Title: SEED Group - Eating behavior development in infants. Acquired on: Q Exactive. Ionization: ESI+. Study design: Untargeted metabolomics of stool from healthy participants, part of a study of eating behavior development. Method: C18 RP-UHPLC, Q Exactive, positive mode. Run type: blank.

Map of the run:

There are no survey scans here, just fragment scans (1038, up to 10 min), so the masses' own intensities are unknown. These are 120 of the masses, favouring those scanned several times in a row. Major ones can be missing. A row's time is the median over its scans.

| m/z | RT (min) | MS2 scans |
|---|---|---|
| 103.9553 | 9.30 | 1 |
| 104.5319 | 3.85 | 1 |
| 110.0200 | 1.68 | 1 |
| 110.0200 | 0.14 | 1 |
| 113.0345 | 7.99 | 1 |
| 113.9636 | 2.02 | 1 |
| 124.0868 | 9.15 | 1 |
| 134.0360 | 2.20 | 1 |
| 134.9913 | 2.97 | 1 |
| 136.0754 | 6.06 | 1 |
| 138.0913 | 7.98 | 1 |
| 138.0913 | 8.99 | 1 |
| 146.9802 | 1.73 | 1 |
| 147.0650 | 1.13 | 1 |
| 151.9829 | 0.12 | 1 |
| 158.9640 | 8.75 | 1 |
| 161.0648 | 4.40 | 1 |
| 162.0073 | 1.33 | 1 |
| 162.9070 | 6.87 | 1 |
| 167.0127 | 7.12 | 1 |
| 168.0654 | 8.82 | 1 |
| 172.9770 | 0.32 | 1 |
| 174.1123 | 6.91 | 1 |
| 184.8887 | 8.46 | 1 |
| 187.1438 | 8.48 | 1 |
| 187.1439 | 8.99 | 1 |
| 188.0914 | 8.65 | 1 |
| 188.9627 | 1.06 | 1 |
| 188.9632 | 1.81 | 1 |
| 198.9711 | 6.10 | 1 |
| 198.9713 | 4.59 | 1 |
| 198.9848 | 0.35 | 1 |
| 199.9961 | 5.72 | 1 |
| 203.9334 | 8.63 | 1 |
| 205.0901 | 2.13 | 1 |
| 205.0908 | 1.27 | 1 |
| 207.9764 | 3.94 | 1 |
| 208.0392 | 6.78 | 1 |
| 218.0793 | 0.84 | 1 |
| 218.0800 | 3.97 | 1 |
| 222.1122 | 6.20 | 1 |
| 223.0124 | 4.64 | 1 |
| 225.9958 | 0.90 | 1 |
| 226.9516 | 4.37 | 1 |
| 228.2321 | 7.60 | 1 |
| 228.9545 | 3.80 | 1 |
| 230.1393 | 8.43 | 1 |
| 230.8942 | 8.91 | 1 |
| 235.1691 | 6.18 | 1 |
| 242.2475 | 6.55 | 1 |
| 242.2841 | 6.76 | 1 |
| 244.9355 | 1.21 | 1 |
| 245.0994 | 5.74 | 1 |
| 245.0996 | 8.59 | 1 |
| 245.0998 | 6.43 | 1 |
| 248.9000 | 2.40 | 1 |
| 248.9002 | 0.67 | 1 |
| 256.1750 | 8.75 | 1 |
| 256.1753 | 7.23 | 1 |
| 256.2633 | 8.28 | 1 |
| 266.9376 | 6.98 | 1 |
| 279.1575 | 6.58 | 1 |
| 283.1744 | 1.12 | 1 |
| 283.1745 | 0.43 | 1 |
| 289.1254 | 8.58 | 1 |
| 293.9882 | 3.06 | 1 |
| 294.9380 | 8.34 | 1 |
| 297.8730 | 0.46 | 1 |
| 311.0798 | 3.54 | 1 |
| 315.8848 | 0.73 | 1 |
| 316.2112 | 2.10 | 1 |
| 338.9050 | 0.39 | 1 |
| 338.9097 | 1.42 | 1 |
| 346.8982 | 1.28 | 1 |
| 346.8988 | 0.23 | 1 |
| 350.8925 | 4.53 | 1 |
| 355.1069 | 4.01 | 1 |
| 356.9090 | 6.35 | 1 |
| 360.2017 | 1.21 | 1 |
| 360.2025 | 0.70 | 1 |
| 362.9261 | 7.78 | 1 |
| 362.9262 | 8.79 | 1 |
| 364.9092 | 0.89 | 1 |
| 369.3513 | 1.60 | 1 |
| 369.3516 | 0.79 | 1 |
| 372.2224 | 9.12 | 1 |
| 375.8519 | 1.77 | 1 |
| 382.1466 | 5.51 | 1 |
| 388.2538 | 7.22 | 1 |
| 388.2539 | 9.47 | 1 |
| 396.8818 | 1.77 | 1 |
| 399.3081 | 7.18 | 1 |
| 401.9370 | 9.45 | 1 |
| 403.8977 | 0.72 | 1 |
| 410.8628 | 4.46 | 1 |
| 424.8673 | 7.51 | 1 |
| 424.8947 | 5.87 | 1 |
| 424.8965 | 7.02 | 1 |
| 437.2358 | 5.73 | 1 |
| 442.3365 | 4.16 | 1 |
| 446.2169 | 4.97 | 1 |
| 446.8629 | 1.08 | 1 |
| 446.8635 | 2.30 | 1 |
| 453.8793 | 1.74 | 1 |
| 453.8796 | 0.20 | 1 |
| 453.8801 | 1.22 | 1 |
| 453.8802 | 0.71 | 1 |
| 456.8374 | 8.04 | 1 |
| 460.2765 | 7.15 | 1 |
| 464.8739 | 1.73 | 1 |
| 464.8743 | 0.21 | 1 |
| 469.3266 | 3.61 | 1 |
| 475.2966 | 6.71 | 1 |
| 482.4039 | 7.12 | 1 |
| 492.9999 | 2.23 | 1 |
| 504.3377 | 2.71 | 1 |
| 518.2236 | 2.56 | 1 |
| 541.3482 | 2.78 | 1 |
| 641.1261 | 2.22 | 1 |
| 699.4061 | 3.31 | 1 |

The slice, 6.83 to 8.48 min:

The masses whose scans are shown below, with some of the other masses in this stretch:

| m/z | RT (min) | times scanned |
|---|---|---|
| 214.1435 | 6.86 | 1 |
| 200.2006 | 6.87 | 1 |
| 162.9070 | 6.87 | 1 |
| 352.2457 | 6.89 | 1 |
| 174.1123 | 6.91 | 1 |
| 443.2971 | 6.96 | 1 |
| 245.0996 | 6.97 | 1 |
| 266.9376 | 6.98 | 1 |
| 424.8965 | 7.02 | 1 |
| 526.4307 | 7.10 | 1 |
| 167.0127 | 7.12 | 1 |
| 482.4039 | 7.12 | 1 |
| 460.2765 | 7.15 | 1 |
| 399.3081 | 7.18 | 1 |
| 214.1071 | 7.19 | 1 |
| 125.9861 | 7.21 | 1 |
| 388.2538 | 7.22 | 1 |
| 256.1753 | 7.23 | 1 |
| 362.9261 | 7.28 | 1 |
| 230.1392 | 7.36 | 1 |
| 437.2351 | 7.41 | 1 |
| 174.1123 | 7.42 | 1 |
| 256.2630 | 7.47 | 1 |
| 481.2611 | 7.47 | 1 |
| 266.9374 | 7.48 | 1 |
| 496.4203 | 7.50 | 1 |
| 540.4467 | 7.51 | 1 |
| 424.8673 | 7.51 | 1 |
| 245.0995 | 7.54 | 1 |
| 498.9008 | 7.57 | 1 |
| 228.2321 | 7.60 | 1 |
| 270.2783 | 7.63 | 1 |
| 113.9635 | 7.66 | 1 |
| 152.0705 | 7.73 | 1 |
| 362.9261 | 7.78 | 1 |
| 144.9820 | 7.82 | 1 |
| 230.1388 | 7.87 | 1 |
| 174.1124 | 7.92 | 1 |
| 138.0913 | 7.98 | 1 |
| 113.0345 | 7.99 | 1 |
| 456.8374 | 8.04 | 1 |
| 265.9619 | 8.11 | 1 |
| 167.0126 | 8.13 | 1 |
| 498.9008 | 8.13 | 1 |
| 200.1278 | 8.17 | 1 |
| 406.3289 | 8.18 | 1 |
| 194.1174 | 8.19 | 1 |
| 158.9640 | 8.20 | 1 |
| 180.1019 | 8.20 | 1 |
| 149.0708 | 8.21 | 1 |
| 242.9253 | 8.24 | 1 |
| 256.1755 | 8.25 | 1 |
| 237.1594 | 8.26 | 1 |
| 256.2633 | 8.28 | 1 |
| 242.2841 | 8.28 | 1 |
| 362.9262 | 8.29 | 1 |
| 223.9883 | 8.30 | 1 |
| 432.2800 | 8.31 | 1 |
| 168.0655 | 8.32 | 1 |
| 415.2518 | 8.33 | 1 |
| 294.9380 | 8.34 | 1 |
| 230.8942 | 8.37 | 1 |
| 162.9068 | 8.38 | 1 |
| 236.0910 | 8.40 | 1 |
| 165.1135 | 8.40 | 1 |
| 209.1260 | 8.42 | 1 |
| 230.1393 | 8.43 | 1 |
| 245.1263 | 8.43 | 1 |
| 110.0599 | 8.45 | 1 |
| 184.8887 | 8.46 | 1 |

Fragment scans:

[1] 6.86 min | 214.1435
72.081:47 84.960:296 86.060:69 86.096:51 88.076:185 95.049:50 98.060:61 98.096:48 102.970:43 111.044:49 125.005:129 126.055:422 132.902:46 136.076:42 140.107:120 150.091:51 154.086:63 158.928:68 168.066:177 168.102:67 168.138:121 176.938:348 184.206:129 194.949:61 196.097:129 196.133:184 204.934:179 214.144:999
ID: The ion is C11H20NO3+.

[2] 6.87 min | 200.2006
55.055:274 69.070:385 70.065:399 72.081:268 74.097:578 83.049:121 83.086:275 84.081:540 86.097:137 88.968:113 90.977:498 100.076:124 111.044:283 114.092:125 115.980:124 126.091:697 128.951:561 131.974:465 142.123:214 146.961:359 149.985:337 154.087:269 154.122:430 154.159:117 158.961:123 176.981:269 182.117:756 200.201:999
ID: C12H26NO+; most likely C12H25NO as [M+H]+. No structure assigned.

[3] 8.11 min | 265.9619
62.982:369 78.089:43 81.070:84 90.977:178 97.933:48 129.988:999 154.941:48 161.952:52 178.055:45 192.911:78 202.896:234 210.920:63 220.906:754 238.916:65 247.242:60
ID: Likely inorganic or metal-containing ion. Estimated probability 0.80.

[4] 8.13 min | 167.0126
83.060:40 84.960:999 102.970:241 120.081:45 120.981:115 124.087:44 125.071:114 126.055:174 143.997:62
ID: Probably not a sample metabolite as such: calcium adduct ion, CaC5H7N2O2+. Estimated probability 0.65.

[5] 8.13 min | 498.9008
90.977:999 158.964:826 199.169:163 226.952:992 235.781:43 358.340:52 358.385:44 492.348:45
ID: Likely salt cluster ion. Estimated probability 0.96.

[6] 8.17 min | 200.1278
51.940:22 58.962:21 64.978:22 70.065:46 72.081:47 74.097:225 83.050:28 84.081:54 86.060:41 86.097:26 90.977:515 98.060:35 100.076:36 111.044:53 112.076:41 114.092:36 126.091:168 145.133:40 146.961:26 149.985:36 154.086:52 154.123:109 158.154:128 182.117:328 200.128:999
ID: The ion is C10H18NO3+. Estimated probability 0.99.
Peak formulas, by exact mass:
  m/z 70.065 C4H8N+
  m/z 72.081 C4H10N+
  m/z 74.097 C4H12N+
  m/z 83.050 C5H7O+
  m/z 84.081 C5H10N+
  m/z 86.060 C4H8NO+
  m/z 86.097 C5H12N+
  m/z 98.060 C5H8NO+
  m/z 100.076 C5H10NO+
  m/z 111.044 C6H7O2+ (C4H11NO lost)
  m/z 112.076 C6H10NO+ (C4H8O2 lost)
  m/z 114.092 C6H12NO+ (C4H6O2 lost)
  m/z 126.091 C7H12NO+ (C3H6O2 lost)
  m/z 154.086 C8H12NO2+ (C2H6O lost)
  m/z 154.123 C9H16NO+ (CH2O2 lost)
  m/z 182.117 C10H16NO2+ (H2O lost)
  m/z 200.128 C10H18NO3+ (precursor)

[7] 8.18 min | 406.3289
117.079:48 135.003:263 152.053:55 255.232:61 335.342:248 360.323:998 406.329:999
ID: Best ion formula, uncertain: C23H45NNaO3+. Estimated probability 0.67.
Chance of each structure for C23H45NO3 [M+Na]+:
  29% Serinolamide A, CCCCCCCCCCCCCC=CCCC(=O)N(C)C(CO)COC
  71% not listed
Peak formulas, by exact mass:
  m/z 255.232 C16H31O2+
  m/z 360.323 C22H43NNaO+ (CH2O2 lost)
  m/z 406.329 C23H45NNaO3+ (precursor)

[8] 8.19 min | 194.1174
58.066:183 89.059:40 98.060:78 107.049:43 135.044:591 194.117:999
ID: [M]+ of C11H16NO2; best candidate, uncertain: (4-carboxyphenyl)methyl-trimethylazanium, C[N+](C)(C)Cc1ccc(C(=O)O)cc1. Estimated probability 0.56.
Chance of each structure for C11H16NO2 [M]+:
  56% (4-carboxyphenyl)methyl-trimethylazanium, C[N+](C)(C)Cc1ccc(C(=O)O)cc1
  6% (3-carboxyphenyl)methyl-trimethylazanium, C[N+](C)(C)Cc1cccc(C(=O)O)c1
  38% not listed
Peak formulas, by exact mass:
  m/z 58.066 C3H8N+
  m/z 98.060 C5H8NO+ (C6H8O lost)
  m/z 107.049 C7H7O+ (C4H9NO lost)
  m/z 135.044 C8H7O2+ (C3H9N lost)
  m/z 194.117 C11H16NO2+ (precursor)

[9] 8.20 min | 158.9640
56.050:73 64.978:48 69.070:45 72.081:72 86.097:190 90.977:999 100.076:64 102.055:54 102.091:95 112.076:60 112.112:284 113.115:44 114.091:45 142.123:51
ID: Likely salt cluster ion. A better scan would help confirm this. Estimated probability 0.78.

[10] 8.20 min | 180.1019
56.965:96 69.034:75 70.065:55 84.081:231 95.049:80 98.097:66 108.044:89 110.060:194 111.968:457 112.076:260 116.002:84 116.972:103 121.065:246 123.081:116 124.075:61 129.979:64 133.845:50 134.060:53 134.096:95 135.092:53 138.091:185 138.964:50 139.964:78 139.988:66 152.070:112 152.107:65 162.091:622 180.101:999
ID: C10H14NO2+; most likely C10H13NO2 as [M+H]+. No structure assigned. Estimated probability 0.79.
Peak formulas, by exact mass:
  m/z 69.034 C4H5O+
  m/z 70.065 C4H8N+
  m/z 84.081 C5H10N+ (C5H4O2 lost)
  m/z 95.049 C6H7O+ (C4H7NO lost)
  m/z 98.097 C6H12N+ (C4H2O2 lost)
  m/z 108.044 C6H6NO+ (C4H8O lost)
  m/z 110.060 C6H8NO+ (C4H6O lost)
  m/z 112.076 C6H10NO+ (C4H4O lost)
  m/z 121.065 C8H9O+ (C2H5NO lost)
  m/z 123.081 C8H11O+ (C2H3NO lost)
  m/z 124.075 C7H10NO+ (C3H4O lost)
  m/z 134.060 C8H8NO+ (C2H6O lost)
  m/z 134.096 C9H12N+ (CH2O2 lost)
  m/z 138.091 C8H12NO+ (C2H2O lost)
  m/z 152.070 C8H10NO2+ (C2H4 lost)
  m/z 152.107 C9H14NO+ (CO lost)
  m/z 162.091 C10H12NO+ (H2O lost)
  m/z 180.101 C10H14NO2+ (precursor)

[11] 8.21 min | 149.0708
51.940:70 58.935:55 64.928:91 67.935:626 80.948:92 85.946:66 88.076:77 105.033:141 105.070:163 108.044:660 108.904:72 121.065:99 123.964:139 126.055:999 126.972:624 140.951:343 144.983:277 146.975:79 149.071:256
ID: Best ion formula, uncertain: C8H9N2O+. The call may need more than this one scan.

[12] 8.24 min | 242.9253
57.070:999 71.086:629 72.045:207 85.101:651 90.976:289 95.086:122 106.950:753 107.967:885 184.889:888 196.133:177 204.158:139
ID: Likely inorganic or metal-containing ion. Estimated probability 0.80.

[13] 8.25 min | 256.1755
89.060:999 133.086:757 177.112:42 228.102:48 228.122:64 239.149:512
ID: [M+NH4]+ of C10H22O6; probably pentaethylene glycol, OCCOCCOCCOCCOCCO or a near isomer. Estimated probability 0.74. Class: Organooxygen compounds.
Chance of each structure for C10H22O6 [M+NH4]+:
  45% pentaethylene glycol, OCCOCCOCCOCCOCCO
  55% not listed
Peak formulas, by exact mass:
  m/z 89.060 C4H9O2+
  m/z 133.086 C6H13O3+
  m/z 177.112 C8H17O4+
  m/z 239.149 C10H23O6+ (NH3 lost)

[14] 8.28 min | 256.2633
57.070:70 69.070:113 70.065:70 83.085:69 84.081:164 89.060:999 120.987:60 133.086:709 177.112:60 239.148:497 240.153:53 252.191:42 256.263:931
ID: Best ion formula, uncertain: C16H34NO+. A better scan would help confirm this. Much of the strong signal is not assigned to this ion.

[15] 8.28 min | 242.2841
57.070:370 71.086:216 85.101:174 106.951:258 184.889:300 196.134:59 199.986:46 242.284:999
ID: The ion is C16H36N+. Estimated probability 0.98. Class: Organonitrogen compounds. A better scan would help confirm this.
Peak formulas, by exact mass:
  m/z 57.070 C4H9+
  m/z 71.086 C5H11+
  m/z 85.101 C6H13+
  m/z 242.284 C16H36N+ (precursor)

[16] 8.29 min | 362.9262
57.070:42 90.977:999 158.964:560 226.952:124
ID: Likely salt cluster ion. Estimated probability 0.94.

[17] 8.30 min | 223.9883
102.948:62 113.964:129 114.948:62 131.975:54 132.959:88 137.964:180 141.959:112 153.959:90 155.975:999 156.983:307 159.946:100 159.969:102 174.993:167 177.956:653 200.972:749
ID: Likely inorganic or metal-containing ion. Estimated probability 0.80.

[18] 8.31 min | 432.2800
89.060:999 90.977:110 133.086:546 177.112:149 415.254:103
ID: Likely Nonaethylene glycol, OCCOCCOCCOCCOCCOCCOCCOCCOCCO (C18H38O10, [M+NH4]+). Estimated probability 0.86. Class: Organooxygen compounds.
Chance of each structure for C18H38O10 [M+NH4]+:
  86% Nonaethylene glycol, OCCOCCOCCOCCOCCOCCOCCOCCOCCO
  14% not listed
Peak formulas, by exact mass:
  m/z 89.060 C4H9O2+ (piece *CCOCCO)
  m/z 133.086 C6H13O3+ (piece *CCOCCOCCO)
  m/z 177.112 C8H17O4+ (piece *CCOCCOCCOCCO)
  m/z 415.254 C18H39O10+ (NH3 lost)

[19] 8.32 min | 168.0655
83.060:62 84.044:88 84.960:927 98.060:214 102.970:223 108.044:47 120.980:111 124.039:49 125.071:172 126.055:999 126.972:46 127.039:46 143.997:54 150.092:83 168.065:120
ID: The ion is C8H10NO3+.

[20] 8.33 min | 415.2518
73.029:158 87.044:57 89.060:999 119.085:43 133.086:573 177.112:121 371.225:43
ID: Likely Nonaethylene glycol, OCCOCCOCCOCCOCCOCCOCCOCCOCCO (C18H38O10, [M+H]+). Estimated probability 0.78. Class: Organooxygen compounds. A better scan would help confirm this.
Chance of each structure for C18H38O10 [M+H]+:
  78% Nonaethylene glycol, OCCOCCOCCOCCOCCOCCOCCOCCOCCO
  22% not listed
Peak formulas, by exact mass:
  m/z 73.029 C3H5O2+
  m/z 87.044 C4H7O2+
  m/z 89.060 C4H9O2+ (piece *CCOCCO)
  m/z 119.085 C9H11+
  m/z 133.086 C6H13O3+ (piece *CCOCCOCCO)
  m/z 177.112 C8H17O4+ (piece *CCOCCOCCOCCO)

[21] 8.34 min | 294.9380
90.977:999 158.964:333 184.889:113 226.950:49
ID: Likely salt cluster ion. Estimated probability 0.80.

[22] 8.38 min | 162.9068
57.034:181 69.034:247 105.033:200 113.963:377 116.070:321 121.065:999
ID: Formula: undetermined. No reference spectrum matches.

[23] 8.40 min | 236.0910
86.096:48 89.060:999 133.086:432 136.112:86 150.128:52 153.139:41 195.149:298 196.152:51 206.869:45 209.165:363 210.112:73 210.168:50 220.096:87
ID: By mass alone: 133.086 C6H13O3+, 89.060 C4H9O2+. Formula: undetermined. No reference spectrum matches.

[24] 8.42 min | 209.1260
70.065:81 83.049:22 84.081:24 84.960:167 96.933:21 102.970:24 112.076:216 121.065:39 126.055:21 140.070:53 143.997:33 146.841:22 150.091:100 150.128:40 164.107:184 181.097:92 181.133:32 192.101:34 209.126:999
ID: The ion is C9H18N2NaO2+. Another ion of the same compound would help confirm this.

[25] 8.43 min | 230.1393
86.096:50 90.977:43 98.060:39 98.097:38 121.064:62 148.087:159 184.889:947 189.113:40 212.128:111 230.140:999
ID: Best ion formula, uncertain: C11H20NO4+. The call may need more than this one scan.

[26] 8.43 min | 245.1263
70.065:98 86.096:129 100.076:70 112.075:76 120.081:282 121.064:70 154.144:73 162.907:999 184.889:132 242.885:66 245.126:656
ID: By mass alone: 120.081 C8H10N+, 100.076 C5H10NO+, 86.096 C5H12N+, 70.065 C4H8N+. Formula: undetermined. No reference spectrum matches.

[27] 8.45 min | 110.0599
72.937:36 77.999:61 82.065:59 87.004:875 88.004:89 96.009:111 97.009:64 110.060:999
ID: Best ion formula, uncertain: C6H8NO+. The call may need more than this one scan.

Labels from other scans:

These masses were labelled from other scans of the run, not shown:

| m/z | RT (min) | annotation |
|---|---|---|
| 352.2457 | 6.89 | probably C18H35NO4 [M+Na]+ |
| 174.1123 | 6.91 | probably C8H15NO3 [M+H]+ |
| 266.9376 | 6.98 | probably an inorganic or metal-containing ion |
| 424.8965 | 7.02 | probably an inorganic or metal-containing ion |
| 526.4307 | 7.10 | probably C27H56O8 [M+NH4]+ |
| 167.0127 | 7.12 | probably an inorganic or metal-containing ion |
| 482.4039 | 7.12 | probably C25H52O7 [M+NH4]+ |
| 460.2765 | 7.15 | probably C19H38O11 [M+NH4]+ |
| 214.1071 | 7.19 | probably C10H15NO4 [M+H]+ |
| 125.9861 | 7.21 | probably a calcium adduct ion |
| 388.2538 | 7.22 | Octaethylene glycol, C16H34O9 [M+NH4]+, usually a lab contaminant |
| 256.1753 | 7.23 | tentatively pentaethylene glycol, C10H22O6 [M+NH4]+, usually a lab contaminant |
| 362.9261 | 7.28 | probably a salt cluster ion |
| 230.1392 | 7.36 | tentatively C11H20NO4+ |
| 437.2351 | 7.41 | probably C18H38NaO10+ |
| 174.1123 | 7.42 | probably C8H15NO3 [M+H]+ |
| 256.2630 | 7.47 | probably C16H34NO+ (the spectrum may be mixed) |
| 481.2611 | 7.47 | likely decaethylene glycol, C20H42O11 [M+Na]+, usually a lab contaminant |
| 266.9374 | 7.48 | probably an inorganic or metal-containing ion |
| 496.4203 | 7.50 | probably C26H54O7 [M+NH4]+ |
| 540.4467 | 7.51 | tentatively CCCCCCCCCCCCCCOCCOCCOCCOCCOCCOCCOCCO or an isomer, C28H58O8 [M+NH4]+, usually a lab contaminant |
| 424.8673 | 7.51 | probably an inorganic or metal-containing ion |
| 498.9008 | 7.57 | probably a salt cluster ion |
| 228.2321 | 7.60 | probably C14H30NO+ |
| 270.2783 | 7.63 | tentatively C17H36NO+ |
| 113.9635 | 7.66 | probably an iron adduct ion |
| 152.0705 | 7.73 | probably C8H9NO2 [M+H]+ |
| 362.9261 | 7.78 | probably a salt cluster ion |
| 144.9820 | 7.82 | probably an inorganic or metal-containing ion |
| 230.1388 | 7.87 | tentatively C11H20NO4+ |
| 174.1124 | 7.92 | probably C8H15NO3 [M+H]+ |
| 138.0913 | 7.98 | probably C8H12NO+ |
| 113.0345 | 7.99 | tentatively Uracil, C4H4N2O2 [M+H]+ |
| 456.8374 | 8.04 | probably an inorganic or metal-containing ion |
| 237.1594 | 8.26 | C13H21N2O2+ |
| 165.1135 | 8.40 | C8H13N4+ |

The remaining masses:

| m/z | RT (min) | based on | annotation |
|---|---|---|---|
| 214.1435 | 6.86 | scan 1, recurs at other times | probably C11H20NO3+ (perhaps background, or a peak's tail) |
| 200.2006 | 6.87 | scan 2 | probably C12H25NO [M+H]+ |
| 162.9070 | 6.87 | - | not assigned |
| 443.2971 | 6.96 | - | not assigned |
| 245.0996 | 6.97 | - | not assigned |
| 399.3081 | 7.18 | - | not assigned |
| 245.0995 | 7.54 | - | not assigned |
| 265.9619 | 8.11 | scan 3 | probably an inorganic or metal-containing ion |
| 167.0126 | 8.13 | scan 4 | probably a calcium adduct ion |
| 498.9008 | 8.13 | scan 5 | probably a salt cluster ion |
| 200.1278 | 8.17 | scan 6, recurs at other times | C10H18NO3+ (perhaps background, or a peak's tail) |
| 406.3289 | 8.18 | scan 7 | tentatively C23H45NNaO3+ |
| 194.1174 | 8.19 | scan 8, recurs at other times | tentatively (4-carboxyphenyl)methyl-trimethylazanium, C11H16NO2 [M]+, usually a lab contaminant (perhaps background, or a peak's tail) |
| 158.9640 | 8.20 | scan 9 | probably a salt cluster ion |
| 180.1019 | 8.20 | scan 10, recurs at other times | probably C10H13NO2 [M+H]+ (perhaps background, or a peak's tail) |
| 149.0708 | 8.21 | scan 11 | tentatively C8H9N2O+ |
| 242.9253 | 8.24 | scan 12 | probably an inorganic or metal-containing ion |
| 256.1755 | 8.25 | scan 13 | likely pentaethylene glycol or an isomer, C10H22O6 [M+NH4]+, usually a lab contaminant |
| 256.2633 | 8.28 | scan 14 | tentatively C16H34NO+ (the spectrum may be mixed) |
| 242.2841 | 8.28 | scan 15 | probably C16H36N+ |
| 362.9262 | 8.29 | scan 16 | probably a salt cluster ion |
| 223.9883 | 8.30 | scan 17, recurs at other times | probably an inorganic or metal-containing ion (perhaps background, or a peak's tail) |
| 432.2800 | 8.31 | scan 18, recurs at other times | likely Nonaethylene glycol, C18H38O10 [M+NH4]+, usually a lab contaminant (perhaps background, or a peak's tail) |
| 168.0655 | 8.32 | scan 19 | probably C8H10NO3+ |
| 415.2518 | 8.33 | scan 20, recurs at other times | likely Nonaethylene glycol, C18H38O10 [M+H]+, usually a lab contaminant (perhaps background, or a peak's tail) |
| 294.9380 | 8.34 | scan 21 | probably a salt cluster ion |
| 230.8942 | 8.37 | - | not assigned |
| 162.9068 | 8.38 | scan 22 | not assigned |
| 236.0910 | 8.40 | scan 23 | not assigned |
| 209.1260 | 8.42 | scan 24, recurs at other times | probably C9H18N2NaO2+ (perhaps background, or a peak's tail) |
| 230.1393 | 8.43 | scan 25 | tentatively C11H20NO4+ |
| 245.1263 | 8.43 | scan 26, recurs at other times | not assigned (perhaps background, or a peak's tail) |
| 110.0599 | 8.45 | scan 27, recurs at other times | tentatively C6H8NO+ (perhaps background, or a peak's tail) |
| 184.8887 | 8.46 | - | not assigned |